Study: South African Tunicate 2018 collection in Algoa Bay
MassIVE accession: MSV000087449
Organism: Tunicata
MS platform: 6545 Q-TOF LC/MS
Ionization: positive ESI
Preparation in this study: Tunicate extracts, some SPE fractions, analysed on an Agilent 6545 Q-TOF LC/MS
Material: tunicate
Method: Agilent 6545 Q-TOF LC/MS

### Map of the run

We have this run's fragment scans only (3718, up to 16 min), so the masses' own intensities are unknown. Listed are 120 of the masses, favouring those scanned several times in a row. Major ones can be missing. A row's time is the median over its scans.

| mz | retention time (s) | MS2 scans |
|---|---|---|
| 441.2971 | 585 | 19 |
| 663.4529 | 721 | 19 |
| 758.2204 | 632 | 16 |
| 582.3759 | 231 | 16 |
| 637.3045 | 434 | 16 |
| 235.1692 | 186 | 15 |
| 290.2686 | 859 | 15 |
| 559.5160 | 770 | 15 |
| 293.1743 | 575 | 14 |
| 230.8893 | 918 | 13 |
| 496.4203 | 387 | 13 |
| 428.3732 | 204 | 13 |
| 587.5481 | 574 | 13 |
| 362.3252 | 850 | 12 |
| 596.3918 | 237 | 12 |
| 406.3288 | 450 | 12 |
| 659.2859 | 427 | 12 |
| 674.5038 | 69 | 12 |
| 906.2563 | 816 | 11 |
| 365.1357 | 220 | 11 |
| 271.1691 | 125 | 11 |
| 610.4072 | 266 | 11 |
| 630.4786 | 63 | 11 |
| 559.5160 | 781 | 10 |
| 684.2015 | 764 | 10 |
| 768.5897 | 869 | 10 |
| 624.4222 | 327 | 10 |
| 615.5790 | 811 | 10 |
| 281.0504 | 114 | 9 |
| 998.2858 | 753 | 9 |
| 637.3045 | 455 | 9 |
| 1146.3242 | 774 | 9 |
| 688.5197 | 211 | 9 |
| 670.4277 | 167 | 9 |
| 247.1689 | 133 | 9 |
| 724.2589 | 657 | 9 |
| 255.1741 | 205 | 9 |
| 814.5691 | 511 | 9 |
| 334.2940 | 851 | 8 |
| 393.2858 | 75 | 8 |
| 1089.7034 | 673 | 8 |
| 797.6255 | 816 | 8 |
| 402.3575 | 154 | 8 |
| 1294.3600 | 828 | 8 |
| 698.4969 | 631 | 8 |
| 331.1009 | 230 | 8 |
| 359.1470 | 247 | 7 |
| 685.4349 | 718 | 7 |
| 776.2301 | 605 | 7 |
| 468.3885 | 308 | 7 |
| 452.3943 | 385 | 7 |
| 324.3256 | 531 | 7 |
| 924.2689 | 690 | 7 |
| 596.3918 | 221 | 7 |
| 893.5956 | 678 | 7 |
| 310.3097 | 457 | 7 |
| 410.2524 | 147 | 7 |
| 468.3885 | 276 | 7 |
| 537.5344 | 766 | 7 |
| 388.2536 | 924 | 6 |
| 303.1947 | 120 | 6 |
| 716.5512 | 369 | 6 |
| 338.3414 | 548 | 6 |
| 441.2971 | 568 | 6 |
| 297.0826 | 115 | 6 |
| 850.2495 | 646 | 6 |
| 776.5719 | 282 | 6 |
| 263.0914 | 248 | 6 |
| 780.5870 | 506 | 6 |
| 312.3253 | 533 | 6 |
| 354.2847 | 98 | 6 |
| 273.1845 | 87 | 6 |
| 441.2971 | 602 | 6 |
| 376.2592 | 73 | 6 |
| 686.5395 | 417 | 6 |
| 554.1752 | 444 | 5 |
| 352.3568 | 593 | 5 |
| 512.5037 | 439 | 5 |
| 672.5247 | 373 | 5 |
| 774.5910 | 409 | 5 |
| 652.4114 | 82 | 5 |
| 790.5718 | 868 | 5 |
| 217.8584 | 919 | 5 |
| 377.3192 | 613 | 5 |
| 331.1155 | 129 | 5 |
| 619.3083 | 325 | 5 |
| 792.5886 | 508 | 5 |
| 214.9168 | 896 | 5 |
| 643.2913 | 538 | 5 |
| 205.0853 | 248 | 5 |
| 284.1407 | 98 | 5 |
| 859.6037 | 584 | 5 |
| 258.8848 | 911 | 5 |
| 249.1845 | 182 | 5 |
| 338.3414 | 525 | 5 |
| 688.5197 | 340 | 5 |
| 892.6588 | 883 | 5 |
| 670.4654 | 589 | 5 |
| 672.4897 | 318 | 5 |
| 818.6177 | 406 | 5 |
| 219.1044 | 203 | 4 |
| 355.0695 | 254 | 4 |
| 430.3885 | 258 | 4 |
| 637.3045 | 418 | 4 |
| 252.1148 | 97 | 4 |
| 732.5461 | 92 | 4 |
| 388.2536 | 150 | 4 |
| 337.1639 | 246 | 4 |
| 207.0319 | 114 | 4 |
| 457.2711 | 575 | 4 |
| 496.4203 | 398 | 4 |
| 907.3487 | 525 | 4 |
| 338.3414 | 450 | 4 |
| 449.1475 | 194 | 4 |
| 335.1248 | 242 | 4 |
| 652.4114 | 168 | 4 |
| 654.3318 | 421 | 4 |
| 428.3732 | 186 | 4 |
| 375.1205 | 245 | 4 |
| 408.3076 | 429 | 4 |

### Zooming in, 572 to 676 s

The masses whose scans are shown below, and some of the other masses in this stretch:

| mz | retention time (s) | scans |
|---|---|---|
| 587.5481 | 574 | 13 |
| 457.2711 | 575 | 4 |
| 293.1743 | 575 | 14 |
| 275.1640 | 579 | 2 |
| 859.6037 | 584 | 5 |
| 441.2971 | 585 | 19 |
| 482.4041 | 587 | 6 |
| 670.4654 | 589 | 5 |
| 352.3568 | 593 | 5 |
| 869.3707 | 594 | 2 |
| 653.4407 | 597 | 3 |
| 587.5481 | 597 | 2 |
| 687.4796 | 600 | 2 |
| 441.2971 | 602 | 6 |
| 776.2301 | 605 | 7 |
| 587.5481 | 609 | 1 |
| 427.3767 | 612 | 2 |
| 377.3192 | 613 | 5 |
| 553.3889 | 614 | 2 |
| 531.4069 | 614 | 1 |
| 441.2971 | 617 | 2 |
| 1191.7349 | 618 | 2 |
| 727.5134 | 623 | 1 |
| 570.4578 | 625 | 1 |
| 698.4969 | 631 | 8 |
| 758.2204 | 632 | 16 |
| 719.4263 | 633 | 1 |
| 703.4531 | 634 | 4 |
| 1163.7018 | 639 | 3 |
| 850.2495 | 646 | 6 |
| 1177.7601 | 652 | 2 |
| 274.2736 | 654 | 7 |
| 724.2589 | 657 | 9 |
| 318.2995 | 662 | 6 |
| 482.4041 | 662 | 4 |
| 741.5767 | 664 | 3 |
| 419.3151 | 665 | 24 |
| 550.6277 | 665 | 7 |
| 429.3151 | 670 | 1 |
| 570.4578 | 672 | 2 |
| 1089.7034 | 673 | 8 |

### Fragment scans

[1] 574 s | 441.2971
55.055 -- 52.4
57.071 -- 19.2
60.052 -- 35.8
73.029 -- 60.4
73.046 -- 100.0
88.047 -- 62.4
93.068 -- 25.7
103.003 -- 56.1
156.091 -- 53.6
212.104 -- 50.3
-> Ion C26H42NaO4+, likely [M+Na]+ of C26H42O4; structure open. (p = 0.75). Likely class: Benzene and substituted derivatives. This scan alone may not settle the call.
Assigned peaks:
  m/z 55.055 C4H7+
  m/z 73.029 C3H5O2+
  m/z 103.003 C3H3O4+
  m/z 212.104 C11H16O4+•
Structure candidates for C26H42O4 [M+Na]+, most likely first:
  Diisononyl phthalate, CC(C)CCCCCCOC(=O)c1ccccc1C(=O)OCCCCCCC(C)C, p=35%
  Bis(3,5,5-trimethylhexyl) phthalate, CC(CCOC(=O)c1ccccc1C(=O)OCCC(C)CC(C)(C)C)CC(C)(C)C, p=4%
  Dinonyl phthalate, CCCCCCCCCOC(=O)c1ccccc1C(=O)OCCCCCCCCC, p=3%
  2-O-(4-methyloctyl) 1-O-nonyl benzene-1,2-dicarboxylate, CCCCCCCCCOC(=O)c1ccccc1C(=O)OCCCC(C)CCCC, p=3%
  none of these, p=55%

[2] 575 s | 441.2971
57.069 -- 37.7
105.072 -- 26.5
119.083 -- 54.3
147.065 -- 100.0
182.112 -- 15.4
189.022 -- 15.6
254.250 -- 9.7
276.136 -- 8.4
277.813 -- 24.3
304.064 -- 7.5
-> Best ion formula, uncertain: C26H42NaO4+. (p = 0.85). Likely class: Benzene and substituted derivatives. This scan alone may not settle the call.
Assigned peaks:
  m/z 57.069 C4H9+
  m/z 147.065 C6H11O4+
Structure candidates for C26H42O4 [M+Na]+, most likely first:
  Diisononyl phthalate, CC(C)CCCCCCOC(=O)c1ccccc1C(=O)OCCCCCCC(C)C, p=24%
  Bis(3,5,5-trimethylhexyl) phthalate, CC(CCOC(=O)c1ccccc1C(=O)OCCC(C)CC(C)(C)C)CC(C)(C)C, p=6%
  bis(2,5-dimethylheptyl) benzene-1,2-dicarboxylate, CCC(C)CCC(C)COC(=O)c1ccccc1C(=O)OCC(C)CCC(C)CC, p=3%
  CCC(C)CCCCCOC(=O)c1ccccc1C(=O)OCC(C)CCC(C)CC, p=3%
  CCCCC(CC)CCOC(=O)c1ccccc1C(=O)OCC(C)CCC(C)CC, p=3%
  none of these, p=61%

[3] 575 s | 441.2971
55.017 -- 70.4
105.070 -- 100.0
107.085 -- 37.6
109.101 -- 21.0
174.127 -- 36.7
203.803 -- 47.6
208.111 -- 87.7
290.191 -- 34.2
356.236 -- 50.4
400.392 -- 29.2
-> Tentatively Maxacalcitol, C=C1C(=CC=C2CCCC3(C)C2CCC3C(C)OCCC(C)(C)O)CC(O)CC1O or a related isomer (C26H42O4, [M+Na]+).

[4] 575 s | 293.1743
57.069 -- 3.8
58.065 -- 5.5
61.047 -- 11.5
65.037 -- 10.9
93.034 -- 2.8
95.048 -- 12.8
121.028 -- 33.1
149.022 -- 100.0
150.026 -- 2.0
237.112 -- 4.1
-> Composition C17H25O4+; not identified further. This scan alone may not settle the call. Some main peaks are unassigned, so the spectrum may be mixed.

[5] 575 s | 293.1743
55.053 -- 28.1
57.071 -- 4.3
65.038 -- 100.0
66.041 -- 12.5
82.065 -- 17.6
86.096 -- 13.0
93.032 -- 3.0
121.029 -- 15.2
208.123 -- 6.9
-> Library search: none. No confident formula. Low-mass fragments fit 86.096 C5H12N+, 82.065 C5H8N+, 65.038 C5H5+.

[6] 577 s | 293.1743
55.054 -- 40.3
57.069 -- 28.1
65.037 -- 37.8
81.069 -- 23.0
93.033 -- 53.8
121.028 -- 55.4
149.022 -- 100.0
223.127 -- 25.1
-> Best ion formula, uncertain: C17H25O4+. This scan alone may not settle the call.

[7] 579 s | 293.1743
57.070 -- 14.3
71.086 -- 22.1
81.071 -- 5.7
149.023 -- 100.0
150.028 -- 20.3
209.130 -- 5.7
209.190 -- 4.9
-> Ion C17H25O4+, likely [M+H]+ of C17H24O4; structure open. (p = 0.97). Likely class: Benzene and substituted derivatives.
Assigned peaks:
  m/z 57.070 C4H9+
  m/z 71.086 C5H11+
  m/z 149.023 C8H5O3+
  m/z 209.190 C14H25O+ (loss of C3O3)
Structure candidates for C17H24O4 [M+H]+, most likely first:
  monoisononyl phthalate, CC(C)CCCCCCOC(=O)c1ccccc1C(=O)O, p=18%
  2-nonoxycarbonylbenzoic acid, CCCCCCCCCOC(=O)c1ccccc1C(=O)O, p=17%
  none of these, p=65%

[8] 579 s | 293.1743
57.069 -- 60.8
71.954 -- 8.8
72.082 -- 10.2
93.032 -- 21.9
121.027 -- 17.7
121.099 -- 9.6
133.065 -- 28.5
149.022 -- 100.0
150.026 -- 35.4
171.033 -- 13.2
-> Composition C17H25O4+; not identified further. This scan alone may not settle the call. Some main peaks are unassigned, so the spectrum may be mixed.

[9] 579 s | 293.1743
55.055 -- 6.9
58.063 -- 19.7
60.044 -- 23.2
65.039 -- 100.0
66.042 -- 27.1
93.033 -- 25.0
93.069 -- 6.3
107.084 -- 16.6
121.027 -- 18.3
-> Ion C17H25O4+, likely [M+H]+ of C17H24O4; structure open. This scan alone may not settle the call. (p = 0.75).
Assigned peaks:
  m/z 55.055 C4H7+
  m/z 65.039 C5H5+
  m/z 93.033 C6H5O+
Structure candidates for C17H24O4 [M+H]+, most likely first:
  2-nonoxycarbonylbenzoic acid, CCCCCCCCCOC(=O)c1ccccc1C(=O)O, p=21%
  monoisononyl phthalate, CC(C)CCCCCCOC(=O)c1ccccc1C(=O)O, p=11%
  1-O-butyl 2-O-pentyl benzene-1,2-dicarboxylate, CCCCCOC(=O)c1ccccc1C(=O)OCCCC, p=6%
  2-(2-methyloctoxycarbonyl)benzoic acid, CCCCCCC(C)COC(=O)c1ccccc1C(=O)O, p=5%
  none of these, p=57%

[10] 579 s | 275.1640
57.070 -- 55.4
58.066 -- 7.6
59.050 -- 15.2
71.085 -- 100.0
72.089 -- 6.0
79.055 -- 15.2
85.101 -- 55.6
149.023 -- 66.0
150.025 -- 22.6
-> Composition C17H23O3+; not identified further. (p = 1.00). Likely class: Benzene and substituted derivatives.
Assigned peaks:
  m/z 57.070 C4H9+
  m/z 59.050 C3H7O+
  m/z 71.085 C5H11+
  m/z 79.055 C6H7+
  m/z 85.101 C6H13+
  m/z 149.023 C8H5O3+

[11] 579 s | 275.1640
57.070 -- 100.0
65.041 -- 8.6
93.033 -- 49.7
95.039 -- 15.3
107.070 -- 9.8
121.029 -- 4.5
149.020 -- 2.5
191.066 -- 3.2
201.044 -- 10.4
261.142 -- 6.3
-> Best ion formula, uncertain: C17H23O3+. (p = 0.70).
Assigned peaks:
  m/z 57.070 C4H9+
  m/z 93.033 C6H5O+
  m/z 107.070 C4H11O3+

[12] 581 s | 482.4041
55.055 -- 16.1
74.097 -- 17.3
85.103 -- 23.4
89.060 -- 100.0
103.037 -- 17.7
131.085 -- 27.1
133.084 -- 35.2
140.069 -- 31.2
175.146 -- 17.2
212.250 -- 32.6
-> Ion C25H56NO7+, likely [M+NH4]+ of C25H52O7; structure open. (p = 0.83). Likely class: Organooxygen compounds. This scan alone may not settle the call.
Assigned peaks:
  m/z 55.055 C4H7+
  m/z 131.085 C10H11+
Structure candidates for C25H52O7 [M+NH4]+, most likely first:
  CCCCCCCCCCCCCOCCOCCOCCOCCOCCOCCO, p=27%
  CCCCCCCCCCCC(C)OCCOCCOCCOCCOCCOCCO (in silico), p=3%
  none of these, p=70%

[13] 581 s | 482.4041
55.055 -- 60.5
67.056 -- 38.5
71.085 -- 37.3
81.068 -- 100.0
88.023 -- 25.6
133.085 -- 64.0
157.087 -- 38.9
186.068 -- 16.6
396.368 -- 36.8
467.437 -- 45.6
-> Best ion formula, uncertain: C25H56NO7+. This scan alone may not settle the call.

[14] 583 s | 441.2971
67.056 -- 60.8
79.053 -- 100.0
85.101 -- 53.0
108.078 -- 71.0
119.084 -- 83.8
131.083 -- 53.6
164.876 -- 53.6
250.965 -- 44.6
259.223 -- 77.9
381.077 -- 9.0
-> Best ion formula, uncertain: C26H42NaO4+. This scan alone may not settle the call.

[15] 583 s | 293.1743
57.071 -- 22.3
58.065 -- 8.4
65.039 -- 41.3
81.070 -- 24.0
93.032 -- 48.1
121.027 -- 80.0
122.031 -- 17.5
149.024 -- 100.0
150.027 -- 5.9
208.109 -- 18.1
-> Ion C17H25O4+, likely [M+H]+ of C17H24O4; structure open. (p = 0.98). Likely class: Benzene and substituted derivatives.
Assigned peaks:
  m/z 65.039 C5H5+
  m/z 81.070 C6H9+
  m/z 121.027 C7H5O2+
  m/z 149.024 C8H5O3+
  m/z 208.109 C12H16O3+•
Structure candidates for C17H24O4 [M+H]+, most likely first:
  monoisononyl phthalate, CC(C)CCCCCCOC(=O)c1ccccc1C(=O)O, p=12%
  2-nonoxycarbonylbenzoic acid, CCCCCCCCCOC(=O)c1ccccc1C(=O)O, p=8%
  none of these, p=80%

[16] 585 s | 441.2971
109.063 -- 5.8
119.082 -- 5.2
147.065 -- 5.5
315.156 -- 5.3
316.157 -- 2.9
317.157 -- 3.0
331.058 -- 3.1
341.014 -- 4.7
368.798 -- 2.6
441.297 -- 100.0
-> Best ion formula, uncertain: C26H42NaO4+.

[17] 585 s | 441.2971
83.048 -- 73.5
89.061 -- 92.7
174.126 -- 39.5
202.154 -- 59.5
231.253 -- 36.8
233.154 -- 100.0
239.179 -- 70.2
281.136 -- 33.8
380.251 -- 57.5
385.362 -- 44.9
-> Best ion formula, uncertain: C26H42NaO4+. This scan alone may not settle the call.

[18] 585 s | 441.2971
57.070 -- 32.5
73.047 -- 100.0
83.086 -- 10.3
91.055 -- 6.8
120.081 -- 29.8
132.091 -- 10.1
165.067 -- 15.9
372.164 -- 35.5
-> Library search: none. No confident formula. Low-mass fragments fit 120.081 C8H10N+, 57.070 C4H9+.

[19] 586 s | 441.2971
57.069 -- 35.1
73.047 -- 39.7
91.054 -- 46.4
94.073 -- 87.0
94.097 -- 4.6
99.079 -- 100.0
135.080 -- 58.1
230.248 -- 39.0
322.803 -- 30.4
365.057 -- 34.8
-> Best ion formula, uncertain: C26H42NaO4+. This scan alone may not settle the call. Some main peaks are unassigned, so the spectrum may be mixed.

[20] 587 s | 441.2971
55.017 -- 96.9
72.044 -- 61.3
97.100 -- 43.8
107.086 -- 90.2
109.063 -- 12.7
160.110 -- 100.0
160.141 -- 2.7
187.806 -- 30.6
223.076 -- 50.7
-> [M+Na]+ of C26H42O4; best candidate, uncertain: Maxacalcitol, C=C1C(=CC=C2CCCC3(C)C2CCC3C(C)OCCC(C)(C)O)CC(O)CC1O. (p = 0.64).
Assigned peaks:
  m/z 97.100 C7H13+
  m/z 107.086 C8H11+
  m/z 109.063 C5H10NaO+
Structure candidates for C26H42O4 [M+Na]+, most likely first:
  Maxacalcitol, C=C1C(=CC=C2CCCC3(C)C2CCC3C(C)OCCC(C)(C)O)CC(O)CC1O, p=64%
  none of these, p=36%

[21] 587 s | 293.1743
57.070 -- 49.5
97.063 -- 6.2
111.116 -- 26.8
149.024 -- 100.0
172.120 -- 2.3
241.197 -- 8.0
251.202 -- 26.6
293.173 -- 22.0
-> Best ion formula, uncertain: C17H25O4+. (p = 0.77).
Assigned peaks:
  m/z 57.070 C4H9+
  m/z 111.116 C8H15+
  m/z 149.024 C8H5O3+
  m/z 293.173 precursor
Structure candidates for C17H24O4 [M+H]+, most likely first:
  monoisononyl phthalate, CC(C)CCCCCCOC(=O)c1ccccc1C(=O)O, p=22%
  2-(2-methyloctoxycarbonyl)benzoic acid, CCCCCCC(C)COC(=O)c1ccccc1C(=O)O, p=4%
  2-(7-methyloctan-2-yloxycarbonyl)benzoic acid, CC(C)CCCCC(C)OC(=O)c1ccccc1C(=O)O, p=4%
  2-nonoxycarbonylbenzoic acid, CCCCCCCCCOC(=O)c1ccccc1C(=O)O, p=4%
  none of these, p=66%

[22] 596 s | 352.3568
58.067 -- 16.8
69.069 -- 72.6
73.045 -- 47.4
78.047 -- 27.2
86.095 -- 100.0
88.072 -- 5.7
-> Composition C23H46NO+; not identified further. This scan alone may not settle the call.

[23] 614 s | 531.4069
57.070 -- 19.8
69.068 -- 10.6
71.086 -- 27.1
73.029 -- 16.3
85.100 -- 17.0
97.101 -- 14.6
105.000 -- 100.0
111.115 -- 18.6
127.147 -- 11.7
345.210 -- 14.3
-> C30H58O5S, [M+H]+: CCCCCCCCCCCCOC(=O)CCSCCC(=O)OCCCCCCC(O)CCCCC or an isomer (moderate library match). The spectrum does not place double bonds or branches. (Carboxylic acids and derivatives).
Assigned peaks:
  m/z 71.086 C5H11+
  m/z 73.029 C3H5O2+
  m/z 85.100 C6H13+
  m/z 97.101 C7H13+
  m/z 105.000 C3H5O2S+
  m/z 345.210 C18H33O4S+

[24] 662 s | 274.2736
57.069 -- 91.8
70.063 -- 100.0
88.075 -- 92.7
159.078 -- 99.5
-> Ion C16H36NO2+, likely [M+H]+ of C16H35NO2; structure open. Some main peaks are unassigned, so the spectrum may be mixed.

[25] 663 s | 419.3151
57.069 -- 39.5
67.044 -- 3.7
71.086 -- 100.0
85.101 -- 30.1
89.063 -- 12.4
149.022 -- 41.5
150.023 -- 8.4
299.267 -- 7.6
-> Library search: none. No confident formula. Low-mass fragments fit 85.101 C6H13+, 71.086 C5H11+, 57.069 C4H9+.

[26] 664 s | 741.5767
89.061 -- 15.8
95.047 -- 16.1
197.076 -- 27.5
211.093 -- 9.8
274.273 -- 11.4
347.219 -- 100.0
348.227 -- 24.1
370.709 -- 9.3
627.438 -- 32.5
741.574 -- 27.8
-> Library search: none. Formula candidates: C45H77N2O6+, score 0.19.

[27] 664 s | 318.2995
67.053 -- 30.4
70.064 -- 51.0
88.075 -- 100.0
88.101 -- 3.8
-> Best ion formula, uncertain: C18H40NO3+. (p = 0.89).
Assigned peaks:
  m/z 67.053 C5H7+
  m/z 88.075 C4H10NO+
Structure candidates for C18H36O3 [M+NH4]+, most likely first:
  15-propoxypentadecanoic acid, CCCOCCCCCCCCCCCCCCC(=O)O, p=7%
  10(S)-Hydroxyoctadecanoic acid, CCCCCCCCC(O)CCCCCCCCC(=O)O, p=7%
  16-ethoxyhexadecanoic acid, CCOCCCCCCCCCCCCCCCC(=O)O, p=4%
  none of these, p=82%

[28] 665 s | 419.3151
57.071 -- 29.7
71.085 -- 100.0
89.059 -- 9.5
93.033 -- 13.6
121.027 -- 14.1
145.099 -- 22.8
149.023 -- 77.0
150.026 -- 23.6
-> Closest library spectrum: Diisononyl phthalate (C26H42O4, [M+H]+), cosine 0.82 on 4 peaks; too weak to name it. Formula candidates: C26H43O4+, score 0.84. If right, neutral C26H42O4, [M+H]+. Under C26H43O4+: fragments: 149.023 C8H5O3+, 93.033 C6H5O+, 71.085 C5H11+, 57.071 C4H9+.

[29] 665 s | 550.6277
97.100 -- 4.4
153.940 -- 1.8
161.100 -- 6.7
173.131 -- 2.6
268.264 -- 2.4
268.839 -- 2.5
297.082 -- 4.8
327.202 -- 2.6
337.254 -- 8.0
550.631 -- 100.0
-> Best ion formula, uncertain: C38H80N+.

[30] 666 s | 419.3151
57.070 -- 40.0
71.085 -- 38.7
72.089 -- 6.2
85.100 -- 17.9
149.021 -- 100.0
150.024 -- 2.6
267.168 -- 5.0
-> Composition C26H43O4+; not identified further. This scan alone may not settle the call. Some main peaks are unassigned, so the spectrum may be mixed.

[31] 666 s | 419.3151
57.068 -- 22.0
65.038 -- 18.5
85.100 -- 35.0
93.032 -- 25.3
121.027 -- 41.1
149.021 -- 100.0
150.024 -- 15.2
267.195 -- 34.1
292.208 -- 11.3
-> Composition C26H43O4+; not identified further. Some main peaks are unassigned, so the spectrum may be mixed.

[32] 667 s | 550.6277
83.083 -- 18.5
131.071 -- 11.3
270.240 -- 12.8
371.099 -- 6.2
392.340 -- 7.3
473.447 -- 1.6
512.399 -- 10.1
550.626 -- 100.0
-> Best ion formula, uncertain: C38H80N+.

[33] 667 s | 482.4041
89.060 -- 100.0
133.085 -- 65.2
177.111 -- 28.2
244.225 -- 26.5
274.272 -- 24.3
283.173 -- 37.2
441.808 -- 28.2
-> Ion C25H56NO7+, likely [M+NH4]+ of C25H52O7; structure open. (p = 0.90). Likely class: Organooxygen compounds. This scan alone may not settle the call.
Structure candidates for C25H52O7 [M+NH4]+, most likely first:
  CCCCCCCCCCCCCOCCOCCOCCOCCOCCOCCO, p=44%
  CC(C)CCCCCCCCCCOCCOCCOCCOCCOCCOCCO, p=5%
  none of these, p=51%

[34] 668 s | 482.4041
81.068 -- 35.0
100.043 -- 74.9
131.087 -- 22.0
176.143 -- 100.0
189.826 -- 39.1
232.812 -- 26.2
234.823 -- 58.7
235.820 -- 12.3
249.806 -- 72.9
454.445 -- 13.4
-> Best ion formula, uncertain: C25H56NO7+. This scan alone may not settle the call. Some main peaks are unassigned, so the spectrum may be mixed.

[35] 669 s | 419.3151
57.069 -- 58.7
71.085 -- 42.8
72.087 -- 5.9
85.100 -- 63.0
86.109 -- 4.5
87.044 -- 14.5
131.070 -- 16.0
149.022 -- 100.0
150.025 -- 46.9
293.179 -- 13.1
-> Composition C26H43O4+; not identified further. This scan alone may not settle the call.

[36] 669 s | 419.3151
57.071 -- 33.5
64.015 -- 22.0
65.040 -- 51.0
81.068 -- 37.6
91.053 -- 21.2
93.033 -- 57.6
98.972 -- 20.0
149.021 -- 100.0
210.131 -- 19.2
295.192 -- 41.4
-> Ion C26H43O4+, likely [M+H]+ of C26H42O4; structure open. Some main peaks are unassigned, so the spectrum may be mixed.

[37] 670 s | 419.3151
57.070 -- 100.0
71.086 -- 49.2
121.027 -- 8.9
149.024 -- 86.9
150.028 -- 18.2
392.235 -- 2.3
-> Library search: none. No confident formula. Low-mass fragments fit 71.086 C5H11+, 57.070 C4H9+.

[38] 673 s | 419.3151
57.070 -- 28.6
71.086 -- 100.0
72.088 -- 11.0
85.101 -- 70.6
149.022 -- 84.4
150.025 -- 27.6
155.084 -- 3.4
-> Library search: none. No confident formula. Low-mass fragments fit 85.101 C6H13+, 71.086 C5H11+, 57.070 C4H9+.

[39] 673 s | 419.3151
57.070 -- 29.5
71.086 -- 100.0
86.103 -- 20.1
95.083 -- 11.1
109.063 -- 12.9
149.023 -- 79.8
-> Tentatively Diisononyl phthalate, CC(C)CCCCCCOC(=O)c1ccccc1C(=O)OCCCCCCC(C)C or a related isomer (C26H42O4, [M+H]+). (p = 0.58). Likely class: Benzene and substituted derivatives.
Assigned peaks:
  m/z 57.070 C4H9+
  m/z 71.086 C5H11+
  m/z 149.023 C8H5O3+

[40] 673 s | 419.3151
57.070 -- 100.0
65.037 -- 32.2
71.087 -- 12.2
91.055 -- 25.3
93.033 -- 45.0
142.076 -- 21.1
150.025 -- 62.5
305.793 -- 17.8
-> Tentatively Diisononyl phthalate, CC(C)CCCCCCOC(=O)c1ccccc1C(=O)OCCCCCCC(C)C or a related isomer (C26H42O4, [M+H]+). (p = 0.64). Likely class: Benzene and substituted derivatives.
Assigned peaks:
  m/z 57.070 C4H9+
  m/z 91.055 C7H7+
  m/z 93.033 C6H5O+

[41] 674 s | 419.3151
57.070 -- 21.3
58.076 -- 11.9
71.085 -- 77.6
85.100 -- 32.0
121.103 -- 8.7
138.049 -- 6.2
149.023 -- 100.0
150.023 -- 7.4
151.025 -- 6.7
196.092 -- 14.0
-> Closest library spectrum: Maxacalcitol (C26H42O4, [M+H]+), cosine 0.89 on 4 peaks; too weak to name it. Formula candidates: C26H43O4+, score 0.76. If right, neutral C26H42O4, [M+H]+. Under C26H43O4+: peaks explained: 149.023 C8H5O3+, 85.100 C6H13+, 71.085 C5H11+, 57.070 C4H9+.

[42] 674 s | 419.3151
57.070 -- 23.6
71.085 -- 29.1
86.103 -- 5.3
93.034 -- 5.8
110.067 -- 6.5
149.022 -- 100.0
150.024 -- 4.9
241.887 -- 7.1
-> Composition C26H43O4+; not identified further. This scan alone may not settle the call.

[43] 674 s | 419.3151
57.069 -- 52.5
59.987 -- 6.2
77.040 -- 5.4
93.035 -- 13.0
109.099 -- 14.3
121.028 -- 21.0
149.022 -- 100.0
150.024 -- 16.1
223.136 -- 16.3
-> Composition C26H43O4+; not identified further. (p = 0.98). Likely class: Benzene and substituted derivatives. This scan alone may not settle the call.
Assigned peaks:
  m/z 57.069 C4H9+
  m/z 121.028 C7H5O2+
  m/z 149.022 C8H5O3+
Structure candidates for C26H42O4 [M+H]+, most likely first:
  Diisononyl phthalate, CC(C)CCCCCCOC(=O)c1ccccc1C(=O)OCCCCCCC(C)C, p=29%
  Dinonyl phthalate, CCCCCCCCCOC(=O)c1ccccc1C(=O)OCCCCCCCCC, p=5%
  Octyl decyl phthalate, CCCCCCCCCCOC(=O)c1ccccc1C(=O)OCCCCCCCC, p=3%
  none of these, p=63%

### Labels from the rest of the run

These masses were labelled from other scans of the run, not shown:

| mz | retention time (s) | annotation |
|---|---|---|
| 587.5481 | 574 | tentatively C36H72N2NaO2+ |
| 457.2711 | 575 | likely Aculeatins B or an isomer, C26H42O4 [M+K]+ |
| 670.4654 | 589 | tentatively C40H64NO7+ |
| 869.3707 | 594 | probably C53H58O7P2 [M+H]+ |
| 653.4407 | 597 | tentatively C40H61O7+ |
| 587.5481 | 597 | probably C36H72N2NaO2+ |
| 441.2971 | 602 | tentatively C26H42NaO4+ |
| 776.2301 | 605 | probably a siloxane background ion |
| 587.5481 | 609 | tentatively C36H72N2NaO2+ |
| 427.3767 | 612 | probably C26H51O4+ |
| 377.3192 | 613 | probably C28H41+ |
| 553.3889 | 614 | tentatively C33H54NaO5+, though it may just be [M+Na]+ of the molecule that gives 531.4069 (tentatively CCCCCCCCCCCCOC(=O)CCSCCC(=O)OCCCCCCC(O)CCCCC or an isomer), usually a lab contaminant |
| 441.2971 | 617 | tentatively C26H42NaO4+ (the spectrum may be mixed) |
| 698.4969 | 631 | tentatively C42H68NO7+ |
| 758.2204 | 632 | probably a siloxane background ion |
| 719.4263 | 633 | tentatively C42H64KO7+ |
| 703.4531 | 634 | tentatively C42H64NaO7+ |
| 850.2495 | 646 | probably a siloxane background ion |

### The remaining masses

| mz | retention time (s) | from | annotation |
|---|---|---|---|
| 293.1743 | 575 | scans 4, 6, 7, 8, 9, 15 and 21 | probably C17H24O4 [M+H]+ |
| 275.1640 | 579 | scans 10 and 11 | C17H23O3+ |
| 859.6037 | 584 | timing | probably [2M+Na]+ of the molecule that gives 441.2971 (tentatively Maxacalcitol or an isomer) |
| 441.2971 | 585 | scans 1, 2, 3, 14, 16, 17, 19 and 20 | tentatively Maxacalcitol or an isomer, C26H42O4 [M+Na]+ |
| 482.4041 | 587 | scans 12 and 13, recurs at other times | probably C25H52O7 [M+NH4]+ (perhaps background, or a peak's tail) |
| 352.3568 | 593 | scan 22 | probably C23H46NO+ |
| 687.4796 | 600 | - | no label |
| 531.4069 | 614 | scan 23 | tentatively CCCCCCCCCCCCOC(=O)CCSCCC(=O)OCCCCCCC(O)CCCCC or an isomer, C30H58O5S [M+H]+, usually a lab contaminant |
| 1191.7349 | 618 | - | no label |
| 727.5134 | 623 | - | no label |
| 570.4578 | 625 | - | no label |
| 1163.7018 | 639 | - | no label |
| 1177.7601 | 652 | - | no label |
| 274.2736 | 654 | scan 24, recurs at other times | probably C16H35NO2 [M+H]+ (the spectrum may be mixed) (perhaps background, or a peak's tail) |
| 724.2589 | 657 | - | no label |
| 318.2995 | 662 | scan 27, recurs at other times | tentatively C18H40NO3+ (perhaps background, or a peak's tail) |
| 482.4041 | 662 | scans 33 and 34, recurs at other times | probably C25H52O7 [M+NH4]+ (perhaps background, or a peak's tail) |
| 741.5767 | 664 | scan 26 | no label |
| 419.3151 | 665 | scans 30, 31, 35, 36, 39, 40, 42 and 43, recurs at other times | tentatively Diisononyl phthalate or an isomer, C26H42O4 [M+H]+, usually a lab contaminant (perhaps background, or a peak's tail) |
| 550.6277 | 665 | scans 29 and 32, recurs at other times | tentatively C38H80N+ (perhaps background, or a peak's tail) |
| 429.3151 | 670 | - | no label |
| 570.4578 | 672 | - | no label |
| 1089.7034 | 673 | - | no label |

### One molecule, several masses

- At 585 s, 2 masses probably come from one molecule, tentatively Maxacalcitol or an isomer (C26H42O4): 441.2971 [M+Na]+ and 859.6037 [2M+Na]+.